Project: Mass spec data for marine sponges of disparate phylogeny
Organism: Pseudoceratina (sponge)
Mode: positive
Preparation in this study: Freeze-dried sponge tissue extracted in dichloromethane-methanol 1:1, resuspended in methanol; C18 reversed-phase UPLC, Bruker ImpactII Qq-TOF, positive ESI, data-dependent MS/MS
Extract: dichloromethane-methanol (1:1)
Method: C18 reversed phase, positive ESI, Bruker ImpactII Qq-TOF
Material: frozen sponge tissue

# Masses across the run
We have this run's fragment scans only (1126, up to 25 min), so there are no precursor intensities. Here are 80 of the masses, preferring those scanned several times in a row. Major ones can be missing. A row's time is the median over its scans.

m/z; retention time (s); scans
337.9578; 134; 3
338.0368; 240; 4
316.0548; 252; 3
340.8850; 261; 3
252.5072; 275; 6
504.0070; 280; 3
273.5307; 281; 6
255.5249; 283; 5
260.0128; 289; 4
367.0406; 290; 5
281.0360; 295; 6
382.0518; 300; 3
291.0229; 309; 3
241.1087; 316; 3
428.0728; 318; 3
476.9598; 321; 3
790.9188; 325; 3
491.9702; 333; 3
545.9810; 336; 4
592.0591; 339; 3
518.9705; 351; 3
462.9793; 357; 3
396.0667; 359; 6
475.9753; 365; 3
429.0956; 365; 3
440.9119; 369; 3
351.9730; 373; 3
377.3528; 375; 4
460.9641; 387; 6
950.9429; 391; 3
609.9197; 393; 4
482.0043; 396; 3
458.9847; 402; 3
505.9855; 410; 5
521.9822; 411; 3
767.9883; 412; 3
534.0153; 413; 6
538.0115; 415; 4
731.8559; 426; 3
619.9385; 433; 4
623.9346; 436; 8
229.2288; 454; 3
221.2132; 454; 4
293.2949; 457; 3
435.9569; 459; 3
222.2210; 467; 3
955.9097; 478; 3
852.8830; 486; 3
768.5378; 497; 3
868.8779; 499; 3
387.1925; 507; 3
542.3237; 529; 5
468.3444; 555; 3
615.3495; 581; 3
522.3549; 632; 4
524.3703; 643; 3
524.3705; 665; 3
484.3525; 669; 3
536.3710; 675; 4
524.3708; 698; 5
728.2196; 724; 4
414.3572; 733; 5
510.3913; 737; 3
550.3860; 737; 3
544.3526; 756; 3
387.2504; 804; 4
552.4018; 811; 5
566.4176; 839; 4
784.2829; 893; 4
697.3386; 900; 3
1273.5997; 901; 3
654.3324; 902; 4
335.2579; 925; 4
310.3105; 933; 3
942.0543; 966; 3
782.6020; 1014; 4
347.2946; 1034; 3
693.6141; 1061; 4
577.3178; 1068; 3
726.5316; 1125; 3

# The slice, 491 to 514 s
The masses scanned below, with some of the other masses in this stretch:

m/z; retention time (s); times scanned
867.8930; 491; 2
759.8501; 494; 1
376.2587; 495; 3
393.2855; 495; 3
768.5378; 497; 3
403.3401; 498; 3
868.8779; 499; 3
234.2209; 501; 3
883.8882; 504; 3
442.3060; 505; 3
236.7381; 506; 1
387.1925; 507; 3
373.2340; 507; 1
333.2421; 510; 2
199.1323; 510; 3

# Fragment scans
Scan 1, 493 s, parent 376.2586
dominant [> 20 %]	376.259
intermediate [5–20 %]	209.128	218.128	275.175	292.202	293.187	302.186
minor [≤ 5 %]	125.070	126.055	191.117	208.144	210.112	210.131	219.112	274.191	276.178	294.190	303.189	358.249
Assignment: Composition C21H34N3O3+; not identified further. Class: Benzene and substituted derivatives.
Peak assignments: 125.070: C6H9N2O+; 126.055: C6H8NO2+; 191.117: C11H15N2O+; 208.144: C11H18N3O+; 209.128: C11H17N2O2+; 210.112: C11H16NO3+; 218.128: C12H16N3O+; 219.112: C12H15N2O2+; 274.191: C16H24N3O+; 275.175: C16H23N2O2+; 292.202: C16H26N3O2+ (loss of C5H8O); 302.186: C17H24N3O2+ (loss of C4H10O); 358.249: C21H32N3O2+ (loss of H2O); 376.259: C21H34N3O3+ precursor

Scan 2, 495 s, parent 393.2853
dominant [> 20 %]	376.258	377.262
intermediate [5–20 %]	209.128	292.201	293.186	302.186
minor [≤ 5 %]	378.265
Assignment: Tentatively CC(C)(C)C(=O)Nc1cc(NC(=O)C(C)(C)C)cc(NC(=O)C(C)(C)C)c1 (C21H33N3O3, [M+NH4]+). Class: Benzene and substituted derivatives.
Peak assignments: 209.128: C11H17N2O2+; 292.201: C16H26N3O2+; 293.186: C16H25N2O3+; 376.258: C21H34N3O3+ (loss of NH3)
Structure candidates for C21H33N3O3 [M+NH4]+, most likely first: 0.67 CC(C)(C)C(=O)Nc1cc(NC(=O)C(C)(C)C)cc(NC(=O)C(C)(C)C)c1; 0.05 N-[3,5-bis(2-methylbutanoylamino)phenyl]-2-methylbutanamide, CCC(C)C(=O)Nc1cc(NC(=O)C(C)CC)cc(NC(=O)C(C)CC)c1; 0.28 other

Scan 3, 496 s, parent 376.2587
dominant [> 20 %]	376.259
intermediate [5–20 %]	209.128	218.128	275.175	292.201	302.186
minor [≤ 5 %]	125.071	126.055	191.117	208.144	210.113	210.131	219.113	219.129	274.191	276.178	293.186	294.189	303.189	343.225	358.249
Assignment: Comes out with scan 2, and together they fit one molecule, C21H33N3O3, as [M+NH4]+ there and [M+H]+ here. The ion is then C21H34N3O3+.
Peak assignments: 125.071: C6H9N2O+; 126.055: C6H8NO2+; 191.117: C11H15N2O+; 208.144: C11H18N3O+; 209.128: C11H17N2O2+; 218.128: C12H16N3O+; 219.113: C12H15N2O2+; 274.191: C16H24N3O+; 275.175: C16H23N2O2+; 292.201: C16H26N3O2+ (loss of C5H8O); 293.186: C16H25N2O3+ (loss of C5H9N); 302.186: C17H24N3O2+ (loss of C4H10O); 358.249: C21H32N3O2+ (loss of H2O); 376.259: C21H34N3O3+ precursor

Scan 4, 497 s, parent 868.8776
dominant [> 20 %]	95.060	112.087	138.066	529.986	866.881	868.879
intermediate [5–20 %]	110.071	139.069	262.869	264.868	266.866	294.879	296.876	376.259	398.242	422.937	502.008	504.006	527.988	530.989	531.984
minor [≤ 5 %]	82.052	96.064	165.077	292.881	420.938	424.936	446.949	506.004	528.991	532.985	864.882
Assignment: Low-mass fragments fit 138.066 C6H8N3O+, 112.087 C5H10N3+, 110.071 C5H8N3+, 95.060 C5H7N2+.

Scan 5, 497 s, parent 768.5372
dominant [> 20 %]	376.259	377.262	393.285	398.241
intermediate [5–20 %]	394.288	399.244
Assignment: Elutes with scan 2, and the two masses fit one molecule, C21H33N3O3, as [M+NH4]+ there and [2M+NH4]+ here. Tentatively CC(C)(C)C(=O)Nc1cc(NC(=O)C(C)(C)C)cc(NC(=O)C(C)(C)C)c1 (C21H33N3O3, [2M+NH4]+). Class: Benzene and substituted derivatives. Another ion of the same compound would help confirm this.
Peak assignments: 376.259: C21H34N3O3+; 393.285: C21H37N4O3+

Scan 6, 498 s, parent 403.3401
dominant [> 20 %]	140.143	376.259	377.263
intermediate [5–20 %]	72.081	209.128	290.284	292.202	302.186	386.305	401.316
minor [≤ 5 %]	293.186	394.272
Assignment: Low-mass fragments fit 140.143 C9H18N+, 72.081 C4H10N+.

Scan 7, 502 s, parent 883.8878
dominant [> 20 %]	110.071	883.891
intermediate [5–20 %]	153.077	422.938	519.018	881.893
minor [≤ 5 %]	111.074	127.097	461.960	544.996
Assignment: Low-mass fragments fit 153.077 C6H9N4O+, 110.071 C5H8N3+.

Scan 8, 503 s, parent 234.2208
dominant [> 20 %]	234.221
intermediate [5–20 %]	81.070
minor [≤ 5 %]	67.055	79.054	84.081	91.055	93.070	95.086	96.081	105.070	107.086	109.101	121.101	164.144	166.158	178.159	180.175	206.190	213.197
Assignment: Likely formula C16H27N ([M+H]+, ion C16H28N+).
Peak assignments: 67.055: C5H7+; 79.054: C6H7+; 81.070: C6H9+; 84.081: C5H10N+; 91.055: C7H7+; 93.070: C7H9+; 95.086: C7H11+; 96.081: C6H10N+; 105.070: C8H9+; 107.086: C8H11+; 109.101: C8H13+; 121.101: C9H13+; 164.144: C11H18N+ (loss of C5H10); 166.158: C11H20N+ (loss of C5H8); 178.159: C12H20N+ (loss of C4H8); 180.175: C12H22N+ (loss of C4H6); 206.190: C14H24N+ (loss of C2H4); 234.221: C16H28N+ precursor

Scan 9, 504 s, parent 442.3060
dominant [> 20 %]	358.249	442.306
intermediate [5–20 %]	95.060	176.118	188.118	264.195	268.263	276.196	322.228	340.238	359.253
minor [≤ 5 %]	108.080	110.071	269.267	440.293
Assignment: Composition C26H40N3O3+; not identified further.
Peak assignments: 95.060: C5H7N2+; 108.080: C7H10N+; 110.071: C5H8N3+; 176.118: C10H14N3+; 188.118: C11H14N3+; 264.195: C16H26NO2+; 268.263: C17H34NO+; 276.196: C17H26NO2+; 322.228: C21H28N3+; 340.238: C21H30N3O+; 358.249: C21H32N3O2+ (loss of C5H8O); 442.306: C26H40N3O3+ precursor

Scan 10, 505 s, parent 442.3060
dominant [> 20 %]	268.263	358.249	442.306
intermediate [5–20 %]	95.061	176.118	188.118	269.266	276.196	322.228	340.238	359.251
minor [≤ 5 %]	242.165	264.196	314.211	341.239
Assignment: Composition C26H40N3O3+; not identified further.
Peak assignments: 95.061: C5H7N2+; 176.118: C10H14N3+; 188.118: C11H14N3+; 264.196: C16H26NO2+; 268.263: C17H34NO+; 276.196: C17H26NO2+; 314.211: C20H28NO2+; 322.228: C21H28N3+; 340.238: C21H30N3O+; 358.249: C21H32N3O2+ (loss of C5H8O); 442.306: C26H40N3O3+ precursor

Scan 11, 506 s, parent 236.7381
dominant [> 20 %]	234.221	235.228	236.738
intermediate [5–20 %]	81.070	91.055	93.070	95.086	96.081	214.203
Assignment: Not annotated.

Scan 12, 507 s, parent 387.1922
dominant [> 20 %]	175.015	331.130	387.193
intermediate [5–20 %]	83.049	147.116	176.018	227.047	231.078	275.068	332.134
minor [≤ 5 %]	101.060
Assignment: Ion formula probably C19H32O6P+.
Peak assignments: 83.049: C5H7O+; 101.060: C5H9O2+; 147.116: C11H15+; 175.015: C6H8O4P+; 227.047: C10H12O4P+; 231.078: C10H16O4P+; 275.068: C11H16O6P+; 331.130: C15H24O6P+ (loss of C4H8); 387.193: C19H32O6P+ precursor
Structure candidates for C19H31O6P [M+H]+, most likely first: 0.18 CC(C)(C)c1ccc(OP2(=O)OCC(CO)(CO)CO2)c(C(C)(C)C)c1 (in silico); 0.82 other

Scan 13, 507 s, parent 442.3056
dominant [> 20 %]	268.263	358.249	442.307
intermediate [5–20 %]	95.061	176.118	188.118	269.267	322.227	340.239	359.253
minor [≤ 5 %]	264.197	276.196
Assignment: Composition C26H40N3O3+; not identified further.
Peak assignments: 95.061: C5H7N2+; 176.118: C10H14N3+; 188.118: C11H14N3+; 268.263: C17H34NO+; 276.196: C17H26NO2+; 322.227: C21H28N3+; 340.239: C21H30N3O+; 358.249: C21H32N3O2+ (loss of C5H8O); 442.307: C26H40N3O3+ precursor

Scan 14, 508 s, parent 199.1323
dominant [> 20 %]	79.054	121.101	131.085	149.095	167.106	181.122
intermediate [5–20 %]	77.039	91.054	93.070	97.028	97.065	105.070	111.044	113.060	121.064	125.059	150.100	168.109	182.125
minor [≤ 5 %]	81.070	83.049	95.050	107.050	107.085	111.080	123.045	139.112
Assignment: Likely formula C11H18O3 ([M+H]+, ion C11H19O3+).
Peak assignments: 77.039: C6H5+; 79.054: C6H7+; 81.070: C6H9+; 91.054: C7H7+; 93.070: C7H9+; 97.028: C5H5O2+; 97.065: C6H9O+; 105.070: C8H9+; 107.050: C7H7O+; 111.044: C6H7O2+ (loss of C5H12O); 113.060: C6H9O2+ (loss of C5H10O); 121.064: C8H9O+; 121.101: C9H13+ (loss of C2H6O3); 125.059: C7H9O2+ (loss of C4H10O); 131.085: C10H11+; 149.095: C10H13O+; 167.106: C10H15O2+ (loss of CH4O); 181.122: C11H17O2+ (loss of H2O)

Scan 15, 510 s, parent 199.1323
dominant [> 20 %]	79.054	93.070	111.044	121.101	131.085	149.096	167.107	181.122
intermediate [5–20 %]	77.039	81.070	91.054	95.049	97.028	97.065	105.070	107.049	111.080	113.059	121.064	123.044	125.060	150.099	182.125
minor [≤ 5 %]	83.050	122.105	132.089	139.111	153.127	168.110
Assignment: Composition C11H19O3+; not identified further.
Peak assignments: 77.039: C6H5+; 79.054: C6H7+; 81.070: C6H9+; 83.050: C5H7O+; 91.054: C7H7+; 93.070: C7H9+; 95.049: C6H7O+; 97.028: C5H5O2+; 97.065: C6H9O+; 105.070: C8H9+; 107.049: C7H7O+; 111.044: C6H7O2+ (loss of C5H12O); 111.080: C7H11O+ (loss of C4H8O2); 113.059: C6H9O2+ (loss of C5H10O); 121.064: C8H9O+; 121.101: C9H13+ (loss of C2H6O3); 125.060: C7H9O2+ (loss of C4H10O); 131.085: C10H11+; 149.096: C10H13O+; 153.127: C10H17O+ (loss of CH2O2); 167.107: C10H15O2+ (loss of CH4O); 181.122: C11H17O2+ (loss of H2O)

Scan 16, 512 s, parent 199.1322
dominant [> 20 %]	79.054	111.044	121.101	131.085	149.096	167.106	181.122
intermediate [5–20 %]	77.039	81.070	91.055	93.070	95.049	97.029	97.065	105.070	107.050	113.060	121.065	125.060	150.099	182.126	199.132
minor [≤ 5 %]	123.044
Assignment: Composition C11H19O3+; not identified further.
Peak assignments: 77.039: C6H5+; 79.054: C6H7+; 81.070: C6H9+; 91.055: C7H7+; 93.070: C7H9+; 95.049: C6H7O+; 97.029: C5H5O2+; 97.065: C6H9O+; 105.070: C8H9+; 107.050: C7H7O+; 111.044: C6H7O2+ (loss of C5H12O); 113.060: C6H9O2+ (loss of C5H10O); 121.065: C8H9O+; 121.101: C9H13+ (loss of C2H6O3); 125.060: C7H9O2+ (loss of C4H10O); 131.085: C10H11+; 149.096: C10H13O+; 167.106: C10H15O2+ (loss of CH4O); 181.122: C11H17O2+ (loss of H2O); 199.132: C11H19O3+ precursor

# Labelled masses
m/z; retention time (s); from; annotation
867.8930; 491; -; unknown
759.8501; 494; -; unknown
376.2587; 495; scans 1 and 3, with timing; probably [M+H]+ of the molecule that gives 393.2855 (C21H33N3O3), usually a lab contaminant
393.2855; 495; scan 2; tentatively CC(C)(C)C(=O)Nc1cc(NC(=O)C(C)(C)C)cc(NC(=O)C(C)(C)C)c1, C21H33N3O3 [M+NH4]+, usually a lab contaminant
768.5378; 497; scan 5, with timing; probably [2M+NH4]+ of the molecule that gives 393.2855 (C21H33N3O3), usually a lab contaminant
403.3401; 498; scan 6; unknown
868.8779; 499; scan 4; unknown
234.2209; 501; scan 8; probably C16H27N [M+H]+
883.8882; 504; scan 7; unknown
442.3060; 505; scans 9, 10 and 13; C26H40N3O3+
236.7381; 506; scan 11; unknown
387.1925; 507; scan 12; tentatively C19H32O6P+
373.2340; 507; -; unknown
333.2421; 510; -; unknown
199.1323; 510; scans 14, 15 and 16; probably C11H18O3 [M+H]+

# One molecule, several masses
- At 495 s, 3 masses probably come from one molecule, tentatively CC(C)(C)C(=O)Nc1cc(NC(=O)C(C)(C)C)cc(NC(=O)C(C)(C)C)c1 (C21H33N3O3), usually a lab contaminant: 393.2855 [M+NH4]+, 376.2587 [M+H]+ and 768.5378 [2M+NH4]+.